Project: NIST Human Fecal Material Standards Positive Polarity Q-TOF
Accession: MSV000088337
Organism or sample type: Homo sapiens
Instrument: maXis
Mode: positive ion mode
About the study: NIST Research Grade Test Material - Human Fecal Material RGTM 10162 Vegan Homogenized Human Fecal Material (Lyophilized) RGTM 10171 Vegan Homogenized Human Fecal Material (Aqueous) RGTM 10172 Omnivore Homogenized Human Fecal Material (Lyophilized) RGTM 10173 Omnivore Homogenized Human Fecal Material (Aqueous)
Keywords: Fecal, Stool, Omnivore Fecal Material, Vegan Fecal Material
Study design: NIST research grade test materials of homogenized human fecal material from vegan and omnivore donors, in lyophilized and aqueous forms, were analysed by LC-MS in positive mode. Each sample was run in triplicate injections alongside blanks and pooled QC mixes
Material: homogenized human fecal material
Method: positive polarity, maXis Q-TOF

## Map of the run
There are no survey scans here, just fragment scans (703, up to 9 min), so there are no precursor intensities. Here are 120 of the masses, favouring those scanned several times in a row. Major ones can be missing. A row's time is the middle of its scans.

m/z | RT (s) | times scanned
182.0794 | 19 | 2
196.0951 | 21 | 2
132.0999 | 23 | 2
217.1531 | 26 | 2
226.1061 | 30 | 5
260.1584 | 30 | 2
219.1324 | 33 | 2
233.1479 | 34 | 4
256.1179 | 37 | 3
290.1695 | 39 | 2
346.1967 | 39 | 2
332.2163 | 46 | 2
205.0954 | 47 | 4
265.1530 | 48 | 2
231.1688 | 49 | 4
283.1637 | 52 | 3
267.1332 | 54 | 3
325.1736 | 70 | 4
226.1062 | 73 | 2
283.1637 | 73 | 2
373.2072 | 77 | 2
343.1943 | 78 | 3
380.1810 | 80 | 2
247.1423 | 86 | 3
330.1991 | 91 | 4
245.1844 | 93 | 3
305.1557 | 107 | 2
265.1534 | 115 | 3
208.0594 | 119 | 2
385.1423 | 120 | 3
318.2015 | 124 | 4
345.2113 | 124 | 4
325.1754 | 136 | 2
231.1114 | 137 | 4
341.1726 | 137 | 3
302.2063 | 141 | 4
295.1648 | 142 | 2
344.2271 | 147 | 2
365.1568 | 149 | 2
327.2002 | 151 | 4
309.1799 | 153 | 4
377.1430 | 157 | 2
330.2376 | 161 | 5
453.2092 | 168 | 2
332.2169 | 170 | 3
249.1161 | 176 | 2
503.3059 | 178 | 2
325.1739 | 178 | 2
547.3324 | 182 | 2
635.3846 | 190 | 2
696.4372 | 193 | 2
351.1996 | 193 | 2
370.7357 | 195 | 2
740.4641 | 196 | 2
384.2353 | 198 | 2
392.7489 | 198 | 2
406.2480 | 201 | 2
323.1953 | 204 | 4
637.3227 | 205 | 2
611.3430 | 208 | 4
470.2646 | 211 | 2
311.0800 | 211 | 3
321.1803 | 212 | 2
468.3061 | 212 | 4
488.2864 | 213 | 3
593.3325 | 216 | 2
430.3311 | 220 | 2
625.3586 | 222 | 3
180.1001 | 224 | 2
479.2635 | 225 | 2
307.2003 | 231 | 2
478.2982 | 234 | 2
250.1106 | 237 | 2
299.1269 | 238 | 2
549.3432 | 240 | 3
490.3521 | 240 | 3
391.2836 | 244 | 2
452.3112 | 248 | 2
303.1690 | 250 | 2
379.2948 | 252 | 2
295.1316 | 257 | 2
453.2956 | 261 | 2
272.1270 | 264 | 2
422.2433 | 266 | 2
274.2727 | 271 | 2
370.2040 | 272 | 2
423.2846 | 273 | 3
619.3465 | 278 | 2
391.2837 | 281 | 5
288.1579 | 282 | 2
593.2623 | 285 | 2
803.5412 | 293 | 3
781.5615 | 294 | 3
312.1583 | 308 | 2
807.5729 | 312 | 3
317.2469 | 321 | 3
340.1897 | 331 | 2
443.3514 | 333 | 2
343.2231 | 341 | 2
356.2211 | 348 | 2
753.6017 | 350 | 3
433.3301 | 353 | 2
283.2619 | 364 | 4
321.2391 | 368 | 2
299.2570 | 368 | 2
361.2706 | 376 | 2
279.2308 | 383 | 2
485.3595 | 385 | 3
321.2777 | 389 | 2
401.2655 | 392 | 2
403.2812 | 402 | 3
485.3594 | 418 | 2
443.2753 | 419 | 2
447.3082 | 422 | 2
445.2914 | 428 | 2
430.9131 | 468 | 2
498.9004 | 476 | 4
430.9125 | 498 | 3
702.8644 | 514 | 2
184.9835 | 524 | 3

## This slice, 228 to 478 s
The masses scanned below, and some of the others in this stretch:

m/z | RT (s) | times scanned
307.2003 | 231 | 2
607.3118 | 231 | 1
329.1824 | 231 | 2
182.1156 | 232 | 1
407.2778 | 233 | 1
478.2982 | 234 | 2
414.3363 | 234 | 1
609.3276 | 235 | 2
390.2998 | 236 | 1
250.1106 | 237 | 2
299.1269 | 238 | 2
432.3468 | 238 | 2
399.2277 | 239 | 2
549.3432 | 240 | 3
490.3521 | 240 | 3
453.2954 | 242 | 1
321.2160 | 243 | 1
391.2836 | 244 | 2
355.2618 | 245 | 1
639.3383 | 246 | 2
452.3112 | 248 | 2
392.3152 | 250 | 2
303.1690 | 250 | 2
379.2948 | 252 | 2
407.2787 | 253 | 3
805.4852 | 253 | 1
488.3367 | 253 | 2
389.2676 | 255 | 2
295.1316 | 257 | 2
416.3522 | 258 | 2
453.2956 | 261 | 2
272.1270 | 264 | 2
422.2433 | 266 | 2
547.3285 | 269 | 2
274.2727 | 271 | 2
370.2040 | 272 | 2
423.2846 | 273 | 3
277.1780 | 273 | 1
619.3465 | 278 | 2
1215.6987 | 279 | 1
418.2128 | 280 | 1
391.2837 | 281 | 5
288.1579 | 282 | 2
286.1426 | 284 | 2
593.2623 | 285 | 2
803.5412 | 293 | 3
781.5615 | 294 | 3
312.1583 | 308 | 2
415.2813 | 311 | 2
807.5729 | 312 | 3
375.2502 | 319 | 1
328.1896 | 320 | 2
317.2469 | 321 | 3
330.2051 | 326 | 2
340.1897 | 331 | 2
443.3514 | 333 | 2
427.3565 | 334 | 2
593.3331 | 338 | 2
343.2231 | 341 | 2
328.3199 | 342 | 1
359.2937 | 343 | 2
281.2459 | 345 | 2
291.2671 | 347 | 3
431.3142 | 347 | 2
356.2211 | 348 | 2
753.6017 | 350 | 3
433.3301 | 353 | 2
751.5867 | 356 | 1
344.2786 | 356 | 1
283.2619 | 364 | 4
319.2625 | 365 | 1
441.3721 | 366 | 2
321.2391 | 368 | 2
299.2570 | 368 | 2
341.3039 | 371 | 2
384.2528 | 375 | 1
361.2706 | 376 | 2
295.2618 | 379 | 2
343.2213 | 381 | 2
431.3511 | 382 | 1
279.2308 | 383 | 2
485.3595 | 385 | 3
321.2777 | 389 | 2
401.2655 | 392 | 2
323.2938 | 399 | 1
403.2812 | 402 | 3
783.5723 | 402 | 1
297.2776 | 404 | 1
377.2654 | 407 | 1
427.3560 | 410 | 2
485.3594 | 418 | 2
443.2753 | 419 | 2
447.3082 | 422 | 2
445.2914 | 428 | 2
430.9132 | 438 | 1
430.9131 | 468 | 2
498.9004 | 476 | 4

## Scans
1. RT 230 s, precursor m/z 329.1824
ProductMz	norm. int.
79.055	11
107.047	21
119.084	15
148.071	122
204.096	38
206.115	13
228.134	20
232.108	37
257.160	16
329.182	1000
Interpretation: Best ion formula, uncertain: C17H26N2NaO3+. Estimated probability 0.52.
Fragment ions: 107.047 = C5H8NaO+; 119.084 = C9H11+; 148.071 = C7H11NNaO+; 204.096 = C10H15NNaO2+; 206.115 = C12H16NO2+; 329.182 = C17H26N2NaO3+ precursor

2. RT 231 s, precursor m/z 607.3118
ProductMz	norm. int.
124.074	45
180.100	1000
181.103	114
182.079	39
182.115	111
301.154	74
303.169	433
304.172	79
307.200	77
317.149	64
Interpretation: C33H43N4O7+; most likely C33H42N4O7 as [M+H]+. No structure assigned. Estimated probability 0.88. Class: Tetrapyrroles and derivatives.
Fragment ions: 124.074 = C7H10NO+; 180.100 = C10H14NO2+; 182.115 = C10H16NO2+

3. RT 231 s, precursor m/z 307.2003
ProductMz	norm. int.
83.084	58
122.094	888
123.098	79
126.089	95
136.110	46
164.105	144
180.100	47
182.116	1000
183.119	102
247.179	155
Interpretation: Best ion formula, uncertain: C17H27N2O3+. Estimated probability 0.51.
Fragment ions: 83.084 = C6H11+; 122.094 = C8H12N+; 126.089 = C7H12NO+; 136.110 = C9H14N+; 164.105 = C10H14NO+; 180.100 = C10H14NO2+; 182.116 = C10H16NO2+; 247.179 = C15H23N2O+ (loss of C2H4O2)

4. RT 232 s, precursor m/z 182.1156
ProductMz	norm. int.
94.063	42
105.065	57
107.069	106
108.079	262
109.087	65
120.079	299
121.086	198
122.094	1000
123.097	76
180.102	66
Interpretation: C10H16NO2+; most likely C10H15NO2 as [M+H]+. No structure assigned. Estimated probability 0.73.
Fragment ions: 108.079 = C7H10N+ (loss of C3H6O2); 122.094 = C8H12N+ (loss of C2H4O2)

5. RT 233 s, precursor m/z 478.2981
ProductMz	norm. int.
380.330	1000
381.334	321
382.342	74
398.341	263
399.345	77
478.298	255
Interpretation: Best ion formula, uncertain: C27H44NO4S+. Estimated probability 0.63. Class: Steroids and steroid derivatives.
Fragment ions: 380.330 = C27H42N+ (loss of H2O4S); 382.342 = C27H44N+ (loss of O4S); 478.298 = C27H44NO4S+ precursor

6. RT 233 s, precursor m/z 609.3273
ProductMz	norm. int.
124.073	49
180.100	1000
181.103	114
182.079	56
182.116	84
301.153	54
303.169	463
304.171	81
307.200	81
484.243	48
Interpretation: Best ion formula, uncertain: C33H45N4O7+. Estimated probability 0.70.
Structure candidates for C33H44N4O7 [M+H]+, most likely first: CCC1=C(C)C(Cc2[nH]c(Cc3[nH]c(CC4NC(=O)C(C)=C4CCO)c(C)c3CCC(=O)O)c(CCC(=O)O)c2C)NC1=O: 0.19; none of these: 0.81
Fragment ions: 124.073 = C7H10NO+; 180.100 = C10H14NO2+; 182.079 = C9H12NO3+; 182.116 = C10H16NO2+; 484.243 = C31H34NO4+

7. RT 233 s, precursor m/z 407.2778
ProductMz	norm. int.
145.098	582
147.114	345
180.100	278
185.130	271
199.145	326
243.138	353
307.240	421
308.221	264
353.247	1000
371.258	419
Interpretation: Composition C24H39O5+; not identified further.

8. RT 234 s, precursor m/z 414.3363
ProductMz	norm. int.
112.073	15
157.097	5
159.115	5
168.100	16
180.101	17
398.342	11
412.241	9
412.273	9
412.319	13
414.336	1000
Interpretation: Best ion formula, uncertain: C27H44NO2+. Estimated probability 0.66.
Structure candidates for C27H43NO2 [M+H]+, most likely first: Ebeiedinone, CC1CCC2C(C)C3CCC4C(CC5C4CC(=O)C4CC(O)CCC45C)C3CN2C1: 0.21; CC(C)CCCC(C)C1CCC2C3CC(=O)C4=CC(=NO)CCC4(C)C3CCC12C: 0.07; Petiline, CC1CCC(C(C)C2CCC3C4CC(=O)C5CC(O)CCC5(C)C4CCC23C)=NC1: 0.04; none of these: 0.68
Fragment ions: 112.073 = C6H10NO+; 159.115 = C12H15+; 168.100 = C9H14NO2+; 180.101 = C10H14NO2+; 414.336 = C27H44NO2+ precursor

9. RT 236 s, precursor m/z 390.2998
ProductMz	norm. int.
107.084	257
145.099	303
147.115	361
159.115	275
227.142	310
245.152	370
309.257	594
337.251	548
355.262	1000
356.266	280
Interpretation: Best ion formula, uncertain: C24H40NO3+. Estimated probability 0.80. Class: Steroids and steroid derivatives. Possibly formed in the source.
Fragment ions: 107.084 = C8H11+; 145.099 = C11H13+; 147.115 = C11H15+; 159.115 = C12H15+; 245.152 = C16H21O2+; 309.257 = C23H33+; 337.251 = C24H33O+ (loss of 2 H2O + NH3); 355.262 = C24H35O2+ (loss of H2O + NH3)

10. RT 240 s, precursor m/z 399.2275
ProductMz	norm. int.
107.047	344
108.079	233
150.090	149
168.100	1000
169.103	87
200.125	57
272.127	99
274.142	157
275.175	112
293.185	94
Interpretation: C23H31N2O4+; most likely C23H30N2O4 as [M+H]+. No structure assigned. Estimated probability 0.83.
Fragment ions: 107.047 = C7H7O+; 108.079 = C7H10N+; 150.090 = C9H12NO+; 168.100 = C9H14NO2+; 200.125 = C10H18NO3+; 274.142 = C16H20NO3+; 275.175 = C21H23+

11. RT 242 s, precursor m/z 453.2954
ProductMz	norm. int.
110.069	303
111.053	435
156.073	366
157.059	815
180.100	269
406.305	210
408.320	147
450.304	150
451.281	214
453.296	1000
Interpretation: Best ion formula, uncertain: C27H42NaO4+. This ion alone may not settle the call.

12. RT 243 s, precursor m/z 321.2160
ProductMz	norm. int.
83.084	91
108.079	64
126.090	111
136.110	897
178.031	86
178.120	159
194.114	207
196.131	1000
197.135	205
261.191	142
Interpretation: Best ion formula, uncertain: C18H29N2O3+. Estimated probability 0.66.
Fragment ions: 83.084 = C6H11+; 108.079 = C7H10N+; 126.090 = C7H12NO+; 136.110 = C9H14N+; 178.120 = C11H16NO+; 194.114 = C11H16NO2+; 196.131 = C11H18NO2+; 261.191 = C16H25N2O+ (loss of C2H4O2)

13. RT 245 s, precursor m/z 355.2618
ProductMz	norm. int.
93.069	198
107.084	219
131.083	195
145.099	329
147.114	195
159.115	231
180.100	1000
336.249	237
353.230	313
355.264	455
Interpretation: Composition C24H35O2+; not identified further. Estimated probability 1.00. Class: Steroids and steroid derivatives.
Structure candidates for C24H38O4 [M+H-2H2O]+, most likely first: 3alpha,12beta-Dihydroxy-5beta-chol-6-en-24-oic Acid, CC(CCC(=O)O)C1CCC2C3C=CC4CC(O)CCC4(C)C3CC(O)C12C: 0.06; CC(CCC(=O)O)C1CCC2C3CC(=O)C4CC(O)CCC4(C)C3CCC12C: 0.05; 7alpha,12alpha-Dihydroxy-5beta-chol-2-en-24-oic Acid, CC(CCC(=O)O)C1CCC2C3C(O)CC4CC=CCC4(C)C3CC(O)C12C: 0.04; none of these: 0.85
Fragment ions: 93.069 = C7H9+; 107.084 = C8H11+; 131.083 = C10H11+; 145.099 = C11H13+; 147.114 = C11H15+; 159.115 = C12H15+

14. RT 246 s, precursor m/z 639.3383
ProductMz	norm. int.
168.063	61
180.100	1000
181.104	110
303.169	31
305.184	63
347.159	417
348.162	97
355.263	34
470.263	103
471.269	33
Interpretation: C34H47N4O8+; most likely C34H46N4O8 as [M+H]+. No structure assigned. Estimated probability 0.77. Class: Tetrapyrroles and derivatives.
Fragment ions: 168.063 = C8H10NO3+; 180.100 = C10H14NO2+; 305.184 = C17H25N2O3+

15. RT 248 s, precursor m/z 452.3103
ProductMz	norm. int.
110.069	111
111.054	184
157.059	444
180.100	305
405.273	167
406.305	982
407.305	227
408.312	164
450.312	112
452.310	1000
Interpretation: C24H42N3O5+; most likely C24H41N3O5 as [M+H]+. No structure assigned. A better scan would help confirm this. Estimated probability 0.73.
Structure candidates for C24H41N3O5 [M+H]+, most likely first: O=C(O)CCCCCCCCCCCCCCCCC(=O)NC(Cc1cnc[nH]1)C(=O)O (in silico): 0.13; none of these: 0.87
Fragment ions: 110.069 = C5H8N3+; 111.054 = C5H7N2O+; 157.059 = C6H9N2O3+; 180.100 = C10H14NO2+; 405.273 = C23H37N2O4+ (loss of CH5NO); 406.305 = C23H40N3O3+ (loss of CH2O2); 452.310 = C24H42N3O5+ precursor

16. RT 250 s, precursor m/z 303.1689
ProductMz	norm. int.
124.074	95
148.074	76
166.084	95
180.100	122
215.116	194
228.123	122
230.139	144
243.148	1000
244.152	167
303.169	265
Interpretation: [M+H]+ of C17H22N2O3; a weak lead is CCC1=C(C)C(=O)NC1=Cc1[nH]c(C)c(CCC(=O)O)c1C or something close to it. Estimated probability 0.52. Class: Tetrapyrroles and derivatives.
Structure candidates for C17H22N2O3 [M+H]+, most likely first: CCC1=C(C)C(=O)NC1=Cc1[nH]c(C)c(CCC(=O)O)c1C: 0.20; CCC1=C(CC)C(=Cc2[nH]cc(CCC(=O)O)c2C)NC1=O: 0.04; CCC1=C(C)C(=O)NC1=Cc1cc(C)c(CCCC(=O)O)[nH]1: 0.03; none of these: 0.73
Fragment ions: 124.074 = C7H10NO+; 148.074 = C9H10NO+; 166.084 = C9H12NO2+; 180.100 = C10H14NO2+; 215.116 = C13H15N2O+ (loss of C4H8O2); 228.123 = C14H16N2O+•; 230.139 = C14H18N2O+•; 243.148 = C15H19N2O+ (loss of C2H4O2); 303.169 = C17H23N2O3+ precursor

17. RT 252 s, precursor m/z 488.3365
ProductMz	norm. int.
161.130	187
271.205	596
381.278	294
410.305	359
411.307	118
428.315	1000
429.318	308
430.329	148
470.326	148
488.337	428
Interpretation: C29H46NO5+; most likely C29H45NO5 as [M+H]+. No structure assigned.

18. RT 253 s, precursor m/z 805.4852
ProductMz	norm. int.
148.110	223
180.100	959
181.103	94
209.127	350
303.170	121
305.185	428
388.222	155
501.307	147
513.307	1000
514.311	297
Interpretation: Low-mass fragments fit 148.110 C10H14N+. Formula: undetermined. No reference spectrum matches.

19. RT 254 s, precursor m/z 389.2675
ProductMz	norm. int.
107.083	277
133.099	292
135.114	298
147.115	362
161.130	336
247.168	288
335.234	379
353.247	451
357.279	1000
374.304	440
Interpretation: Composition C24H37O4+; not identified further. Estimated probability 1.00. Class: Steroids and steroid derivatives.
Fragment ions: 133.099 = C10H13+; 135.114 = C10H15+; 147.115 = C11H15+; 161.130 = C12H17+; 247.168 = C16H23O2+; 335.234 = C24H31O+ (loss of 3 H2O)

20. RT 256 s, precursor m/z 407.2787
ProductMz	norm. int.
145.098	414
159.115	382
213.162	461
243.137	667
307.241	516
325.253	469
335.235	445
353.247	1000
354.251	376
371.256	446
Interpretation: [M+H]+ of C24H38O5, probably 3-alpha-7-beta-12-keto, CC(CCC(=O)O)C1CCC2C3C(O)CC4CC(O)CCC4(C)C3CC(=O)C12C. Estimated probability 0.84. Class: Steroids and steroid derivatives.
Structure candidates for C24H38O5 [M+H]+, most likely first: 3-alpha-7-beta-12-keto, CC(CCC(=O)O)C1CCC2C3C(O)CC4CC(O)CCC4(C)C3CC(=O)C12C: 0.84; CC(CCC(=O)O)C1CC(=O)C2C3CCC4CC(O)CCC4(C)C3CC(O)C12C: 0.05; none of these: 0.11
Fragment ions: 159.115 = C12H15+; 213.162 = C16H21+; 307.241 = C23H31+; 335.235 = C24H31O+; 371.256 = C24H35O3+ (loss of 2 H2O)

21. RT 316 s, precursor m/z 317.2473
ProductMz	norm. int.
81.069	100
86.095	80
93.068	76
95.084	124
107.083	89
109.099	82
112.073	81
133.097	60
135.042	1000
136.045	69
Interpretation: Composition C21H33O2+; not identified further. A better scan would help confirm this. Estimated probability 0.91.
Fragment ions: 81.069 = C6H9+; 93.068 = C7H9+; 95.084 = C7H11+; 107.083 = C8H11+; 109.099 = C8H13+; 135.042 = C8H7O2+

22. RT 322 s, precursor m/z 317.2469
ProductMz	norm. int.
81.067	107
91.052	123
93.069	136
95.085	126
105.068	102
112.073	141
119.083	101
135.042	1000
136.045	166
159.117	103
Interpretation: Best ion formula, uncertain: C21H33O2+. Estimated probability 0.60.
Fragment ions: 91.052 = C7H7+; 93.069 = C7H9+; 95.085 = C7H11+; 105.068 = C8H9+; 119.083 = C9H11+; 135.042 = C8H7O2+

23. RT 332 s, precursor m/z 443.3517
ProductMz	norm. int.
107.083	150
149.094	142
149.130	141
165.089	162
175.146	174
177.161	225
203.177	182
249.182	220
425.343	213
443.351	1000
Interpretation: Low-mass fragments fit 149.130 C11H17+. Formula: undetermined. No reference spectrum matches.

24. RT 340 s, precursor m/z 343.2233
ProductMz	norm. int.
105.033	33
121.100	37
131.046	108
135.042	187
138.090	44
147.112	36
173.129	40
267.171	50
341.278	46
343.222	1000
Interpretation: Best ion formula, uncertain: C22H31O3+. A better scan would help confirm this.

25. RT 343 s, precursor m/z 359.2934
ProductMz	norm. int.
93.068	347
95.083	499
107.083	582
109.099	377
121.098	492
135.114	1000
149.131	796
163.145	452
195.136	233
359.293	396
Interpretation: Tentatively Lithocholic acid, CC(CCC(=O)O)C1CCC2C3CCC4CC(O)CCC4(C)C3CCC12C (C24H40O3, [M+H-H2O]+). Estimated probability 0.60. Class: Steroids and steroid derivatives.
Structure candidates for C24H40O3 [M+H-H2O]+, most likely first: Lithocholic acid, CC(CCC(=O)O)C1CCC2C3CCC4CC(O)CCC4(C)C3CCC12C: 0.60; CC(CCC(=O)O)C1CCC2C3CCC4CCCC(O)C4(C)C3CCC12C: 0.04; 7alpha-Hydroxy-5beta-cholan-24-oic Acid, CC(CCC(=O)O)C1CCC2C3C(O)CC4CCCCC4(C)C3CCC12C: 0.03; none of these: 0.33
Fragment ions: 93.068 = C7H9+; 95.083 = C7H11+; 107.083 = C8H11+; 109.099 = C8H13+; 135.114 = C10H15+; 149.131 = C11H17+; 163.145 = C12H19+; 195.136 = C12H19O2+; 359.293 = C24H39O2+ precursor

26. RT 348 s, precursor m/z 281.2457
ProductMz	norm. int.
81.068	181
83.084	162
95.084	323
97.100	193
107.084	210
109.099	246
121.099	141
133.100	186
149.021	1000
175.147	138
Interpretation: Composition C18H33O2+; not identified further. Estimated probability 0.98.
Fragment ions: 81.068 = C6H9+; 83.084 = C6H11+; 95.084 = C7H11+; 97.100 = C7H13+; 107.084 = C8H11+; 109.099 = C8H13+; 121.099 = C9H13+; 133.100 = C10H13+

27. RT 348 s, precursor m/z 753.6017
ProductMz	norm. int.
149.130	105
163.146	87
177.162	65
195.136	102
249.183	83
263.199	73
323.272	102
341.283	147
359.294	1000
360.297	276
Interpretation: Composition C48H81O6+; not identified further.

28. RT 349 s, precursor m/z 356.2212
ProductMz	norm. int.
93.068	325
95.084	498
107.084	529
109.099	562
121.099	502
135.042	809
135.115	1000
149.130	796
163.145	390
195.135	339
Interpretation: Best ion formula, uncertain: C22H30NO3+. Estimated probability 0.88.
Fragment ions: 93.068 = C7H9+; 95.084 = C7H11+; 107.084 = C8H11+; 109.099 = C8H13+; 121.099 = C9H13+; 135.042 = C8H7O2+; 135.115 = C10H15+; 149.130 = C11H17+; 163.145 = C12H19+; 195.135 = C12H19O2+

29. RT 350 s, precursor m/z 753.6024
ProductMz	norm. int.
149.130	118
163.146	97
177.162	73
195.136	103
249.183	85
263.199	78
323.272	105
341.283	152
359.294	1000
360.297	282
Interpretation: Composition C48H81O6+; not identified further.

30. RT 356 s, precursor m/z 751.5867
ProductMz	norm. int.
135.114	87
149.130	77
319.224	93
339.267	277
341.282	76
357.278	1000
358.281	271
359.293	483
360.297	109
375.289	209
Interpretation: Best ion formula, uncertain: C48H79O6+.

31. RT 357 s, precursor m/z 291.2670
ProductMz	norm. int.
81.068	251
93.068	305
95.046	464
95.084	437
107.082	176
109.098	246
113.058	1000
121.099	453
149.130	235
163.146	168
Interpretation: Composition C20H35O+; not identified further. Much of the strong signal is not assigned to this ion.

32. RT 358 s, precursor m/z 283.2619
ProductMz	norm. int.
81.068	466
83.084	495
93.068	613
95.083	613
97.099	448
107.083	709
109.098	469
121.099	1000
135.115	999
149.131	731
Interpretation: C18H35O2+; most likely C18H34O2 as [M+H]+. No structure assigned. Estimated probability 0.86. Class: Fatty Acyls.
Fragment ions: 81.068 = C6H9+; 83.084 = C6H11+; 93.068 = C7H9+; 95.083 = C7H11+; 97.099 = C7H13+; 107.083 = C8H11+; 121.099 = C9H13+; 135.115 = C10H15+; 149.131 = C11H17+

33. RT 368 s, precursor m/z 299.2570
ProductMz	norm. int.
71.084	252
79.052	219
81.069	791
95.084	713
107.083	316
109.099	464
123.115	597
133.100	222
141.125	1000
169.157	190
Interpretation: Tentatively 10-Oxooctadecanoic acid, CCCCCCCCC(=O)CCCCCCCCC(=O)O (C18H34O3, [M+H]+). Estimated probability 0.65. Class: Fatty Acyls.
Structure candidates for C18H34O3 [M+H]+, most likely first: 10-Oxooctadecanoic acid, CCCCCCCCC(=O)CCCCCCCCC(=O)O: 0.65; none of these: 0.35
Fragment ions: 71.084 = C5H11+; 79.052 = C6H7+; 81.069 = C6H9+; 95.084 = C7H11+; 107.083 = C8H11+; 109.099 = C8H13+; 123.115 = C9H15+; 133.100 = C10H13+; 141.125 = C9H17O+; 169.157 = C11H21O+

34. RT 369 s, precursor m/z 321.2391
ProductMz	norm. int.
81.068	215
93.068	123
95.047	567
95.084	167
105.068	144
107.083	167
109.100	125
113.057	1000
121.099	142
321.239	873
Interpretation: Appears at about the same time as scan 33, and the two masses fit one molecule, C18H34O3, as [M+H]+ there and [M+Na]+ here. Tentatively 10-Oxooctadecanoic acid, CCCCCCCCC(=O)CCCCCCCCC(=O)O (C18H34O3, [M+Na]+). Estimated probability 0.59. Class: Fatty Acyls. This ion alone may not settle the call.
Fragment ions: 81.068 = C6H9+; 93.068 = C7H9+; 95.047 = C6H7O+; 95.084 = C7H11+; 105.068 = C8H9+; 109.100 = C8H13+; 113.057 = C6H9O2+; 121.099 = C9H13+; 321.239 = C18H34NaO3+ precursor

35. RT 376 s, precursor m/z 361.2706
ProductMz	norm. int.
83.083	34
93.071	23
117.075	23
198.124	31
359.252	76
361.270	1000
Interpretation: Composition C21H38NaO3+; not identified further. This ion alone may not settle the call.

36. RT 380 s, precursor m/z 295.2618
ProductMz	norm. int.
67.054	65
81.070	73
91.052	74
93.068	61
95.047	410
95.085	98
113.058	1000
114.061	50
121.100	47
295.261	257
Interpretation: C19H35O2+; most likely C19H34O2 as [M+H]+. No structure assigned. Estimated probability 0.72.
Fragment ions: 67.054 = C5H7+; 81.070 = C6H9+; 93.068 = C7H9+; 95.047 = C6H7O+; 95.085 = C7H11+; 113.058 = C6H9O2+; 121.100 = C9H13+; 295.261 = C19H35O2+ precursor

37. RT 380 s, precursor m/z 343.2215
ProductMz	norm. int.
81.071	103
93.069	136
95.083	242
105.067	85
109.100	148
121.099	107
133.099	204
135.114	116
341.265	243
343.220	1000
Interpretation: Best ion formula, uncertain: C20H32NaO3+. This ion alone may not settle the call. Estimated probability 0.58.
Fragment ions: 93.069 = C7H9+; 109.100 = C8H13+; 121.099 = C9H13+; 133.099 = C10H13+; 343.220 = C20H32NaO3+ precursor

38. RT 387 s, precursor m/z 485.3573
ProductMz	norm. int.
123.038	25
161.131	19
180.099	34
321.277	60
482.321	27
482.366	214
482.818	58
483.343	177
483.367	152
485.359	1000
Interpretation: Low-mass fragments fit 161.131 C12H17+. Formula: undetermined. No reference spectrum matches.

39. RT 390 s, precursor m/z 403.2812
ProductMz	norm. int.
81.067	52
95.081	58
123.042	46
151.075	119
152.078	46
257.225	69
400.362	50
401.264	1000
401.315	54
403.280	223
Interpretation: Best ion formula, uncertain: C23H40NaO4+. A better scan would help confirm this.

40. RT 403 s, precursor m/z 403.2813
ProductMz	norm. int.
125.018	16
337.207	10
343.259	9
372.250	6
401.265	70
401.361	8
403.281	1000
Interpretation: C23H40NaO4+; most likely C23H40O4 as [M+Na]+. No structure assigned.

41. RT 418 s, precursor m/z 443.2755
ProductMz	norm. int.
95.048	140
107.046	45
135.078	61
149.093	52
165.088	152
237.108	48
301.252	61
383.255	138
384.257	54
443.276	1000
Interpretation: C25H40NaO5+; most likely C25H40O5 as [M+Na]+. No structure assigned. Estimated probability 0.89.
Fragment ions: 95.048 = C6H7O+; 107.046 = C5H8NaO+; 135.078 = C9H11O+; 149.093 = C8H14NaO+; 165.088 = C10H13O2+; 383.255 = C25H35O3+; 443.276 = C25H40NaO5+ precursor

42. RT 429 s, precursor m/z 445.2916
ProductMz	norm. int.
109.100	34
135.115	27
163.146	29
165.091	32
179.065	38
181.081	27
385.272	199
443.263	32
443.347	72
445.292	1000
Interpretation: Low-mass fragments fit 163.146 C12H19+, 135.115 C10H15+, 109.100 C8H13+. Formula: undetermined. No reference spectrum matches.

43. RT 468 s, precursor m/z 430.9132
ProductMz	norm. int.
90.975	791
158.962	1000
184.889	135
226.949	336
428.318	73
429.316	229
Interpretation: Likely salt cluster ion. Estimated probability 0.84.

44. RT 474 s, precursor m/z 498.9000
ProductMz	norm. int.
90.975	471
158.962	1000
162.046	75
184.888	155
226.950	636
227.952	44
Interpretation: Likely salt cluster ion. Estimated probability 0.96.

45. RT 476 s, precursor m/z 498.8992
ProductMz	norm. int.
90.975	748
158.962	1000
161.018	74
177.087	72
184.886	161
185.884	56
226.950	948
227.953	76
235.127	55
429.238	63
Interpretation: Likely salt cluster ion. Estimated probability 0.96.

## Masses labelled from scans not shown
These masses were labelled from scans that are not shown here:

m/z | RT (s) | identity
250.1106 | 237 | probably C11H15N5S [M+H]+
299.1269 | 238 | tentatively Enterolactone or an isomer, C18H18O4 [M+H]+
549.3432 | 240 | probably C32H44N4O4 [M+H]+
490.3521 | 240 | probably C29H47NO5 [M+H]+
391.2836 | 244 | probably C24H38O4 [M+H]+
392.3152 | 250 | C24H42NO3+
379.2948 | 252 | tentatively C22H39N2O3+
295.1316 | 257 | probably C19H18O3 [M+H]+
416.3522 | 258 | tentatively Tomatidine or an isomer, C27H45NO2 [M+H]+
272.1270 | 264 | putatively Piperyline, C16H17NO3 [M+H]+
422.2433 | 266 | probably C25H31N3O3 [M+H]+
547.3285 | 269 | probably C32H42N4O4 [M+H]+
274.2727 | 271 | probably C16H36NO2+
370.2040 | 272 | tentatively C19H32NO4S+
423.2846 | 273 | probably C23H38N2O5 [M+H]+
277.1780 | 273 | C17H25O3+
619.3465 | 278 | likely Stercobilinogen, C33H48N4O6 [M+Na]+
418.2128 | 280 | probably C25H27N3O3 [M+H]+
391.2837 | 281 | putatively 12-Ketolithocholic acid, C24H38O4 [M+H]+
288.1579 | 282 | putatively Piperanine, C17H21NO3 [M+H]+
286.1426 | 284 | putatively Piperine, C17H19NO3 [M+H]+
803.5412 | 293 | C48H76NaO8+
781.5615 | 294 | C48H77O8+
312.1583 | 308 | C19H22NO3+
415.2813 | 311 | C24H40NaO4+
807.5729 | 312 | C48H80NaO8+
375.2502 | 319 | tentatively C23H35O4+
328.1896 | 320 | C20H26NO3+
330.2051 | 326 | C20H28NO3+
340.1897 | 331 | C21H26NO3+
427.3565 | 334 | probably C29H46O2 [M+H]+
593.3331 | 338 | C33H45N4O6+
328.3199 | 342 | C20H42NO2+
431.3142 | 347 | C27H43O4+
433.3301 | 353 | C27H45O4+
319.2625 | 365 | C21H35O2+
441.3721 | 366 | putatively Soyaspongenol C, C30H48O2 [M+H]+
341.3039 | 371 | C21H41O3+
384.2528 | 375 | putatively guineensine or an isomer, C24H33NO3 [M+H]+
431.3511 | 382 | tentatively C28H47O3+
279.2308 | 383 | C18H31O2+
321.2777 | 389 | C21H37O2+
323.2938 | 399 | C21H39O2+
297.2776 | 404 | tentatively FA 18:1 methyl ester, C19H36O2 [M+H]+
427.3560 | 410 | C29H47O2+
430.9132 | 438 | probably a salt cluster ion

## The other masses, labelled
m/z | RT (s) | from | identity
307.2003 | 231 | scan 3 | tentatively C17H27N2O3+
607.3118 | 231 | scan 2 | probably C33H42N4O7 [M+H]+
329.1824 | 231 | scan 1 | tentatively C17H26N2NaO3+
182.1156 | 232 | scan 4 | probably C10H15NO2 [M+H]+
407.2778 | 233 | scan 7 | probably C24H39O5+
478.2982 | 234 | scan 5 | tentatively C27H44NO4S+
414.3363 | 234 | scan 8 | tentatively C27H44NO2+
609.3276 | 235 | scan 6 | tentatively C33H45N4O7+
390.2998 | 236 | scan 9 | tentatively C24H40NO3+
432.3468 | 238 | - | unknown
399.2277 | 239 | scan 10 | probably C23H30N2O4 [M+H]+
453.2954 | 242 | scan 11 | tentatively C27H42NaO4+
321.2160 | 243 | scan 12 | tentatively C18H29N2O3+
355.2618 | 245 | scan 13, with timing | probably [M+H-2H2O]+ of the molecule that gives 391.2836 (C24H38O4)
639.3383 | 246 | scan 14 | probably C34H46N4O8 [M+H]+
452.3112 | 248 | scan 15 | probably C24H41N3O5 [M+H]+
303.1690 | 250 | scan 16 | tentatively CCC1=C(C)C(=O)NC1=Cc1[nH]c(C)c(CCC(=O)O)c1C or an isomer, C17H22N2O3 [M+H]+
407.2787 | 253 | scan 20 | likely 3-alpha-7-beta-12-keto, C24H38O5 [M+H]+
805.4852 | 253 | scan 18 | unknown
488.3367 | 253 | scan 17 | probably C29H45NO5 [M+H]+
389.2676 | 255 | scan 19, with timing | probably [M+H-H2O]+ of the molecule that gives 407.2787 (likely 3-alpha-7-beta-12-keto)
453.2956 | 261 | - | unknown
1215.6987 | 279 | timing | probably [2M+Na]+ of the molecule that gives 619.3465 (likely Stercobilinogen)
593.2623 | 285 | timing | probably [2M+Na]+ of the molecule that gives 286.1426 (putatively Piperine)
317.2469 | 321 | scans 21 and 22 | probably C21H33O2+
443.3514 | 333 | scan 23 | unknown
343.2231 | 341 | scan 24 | tentatively C22H31O3+
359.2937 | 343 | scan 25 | tentatively Lithocholic acid, C24H40O3 [M+H-H2O]+
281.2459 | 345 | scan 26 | C18H33O2+
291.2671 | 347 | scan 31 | probably C20H35O+ (the spectrum may be mixed)
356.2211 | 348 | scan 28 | tentatively C22H30NO3+
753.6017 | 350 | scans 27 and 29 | probably C48H81O6+
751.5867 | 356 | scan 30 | tentatively C48H79O6+
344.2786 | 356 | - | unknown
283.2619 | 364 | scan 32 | probably C18H34O2 [M+H]+
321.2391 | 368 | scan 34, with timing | probably [M+Na]+ of the molecule that gives 299.2570 (tentatively 10-Oxooctadecanoic acid)
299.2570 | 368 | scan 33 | tentatively 10-Oxooctadecanoic acid, C18H34O3 [M+H]+
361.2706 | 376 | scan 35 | probably C21H38NaO3+
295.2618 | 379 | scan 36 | probably C19H34O2 [M+H]+
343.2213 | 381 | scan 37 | tentatively C20H32NaO3+
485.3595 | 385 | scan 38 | unknown
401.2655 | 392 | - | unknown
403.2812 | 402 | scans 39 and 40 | probably C23H40O4 [M+Na]+
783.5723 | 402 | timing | probably [2M+Na]+ of the molecule that gives 403.2812 (C23H40O4)
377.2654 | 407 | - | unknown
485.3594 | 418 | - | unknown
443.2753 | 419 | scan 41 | probably C25H40O5 [M+Na]+
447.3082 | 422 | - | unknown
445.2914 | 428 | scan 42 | unknown
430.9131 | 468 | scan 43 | probably a salt cluster ion
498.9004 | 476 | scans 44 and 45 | probably a salt cluster ion

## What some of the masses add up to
- At 244 s, 2 masses probably come from one molecule, C24H38O4: 391.2836 [M+H]+ and 355.2618 [M+H-2H2O]+.
- At 253 s, 2 masses probably come from one molecule, likely 3-alpha-7-beta-12-keto (C24H38O5): 407.2787 [M+H]+ and 389.2676 [M+H-H2O]+.
- At 278 s, 2 masses probably come from one molecule, likely Stercobilinogen (C33H48N4O6): 619.3465 [M+Na]+ and 1215.6987 [2M+Na]+.
- At 284 s, 2 masses probably come from one molecule, putatively Piperine (C17H19NO3): 286.1426 [M+H]+ and 593.2623 [2M+Na]+.
- At 368 s, 2 masses probably come from one molecule, tentatively 10-Oxooctadecanoic acid (C18H34O3): 299.2570 [M+H]+ and 321.2391 [M+Na]+.
- At 402 s, 2 masses probably come from one molecule, C23H40O4: 403.2812 [M+Na]+ and 783.5723 [2M+Na]+.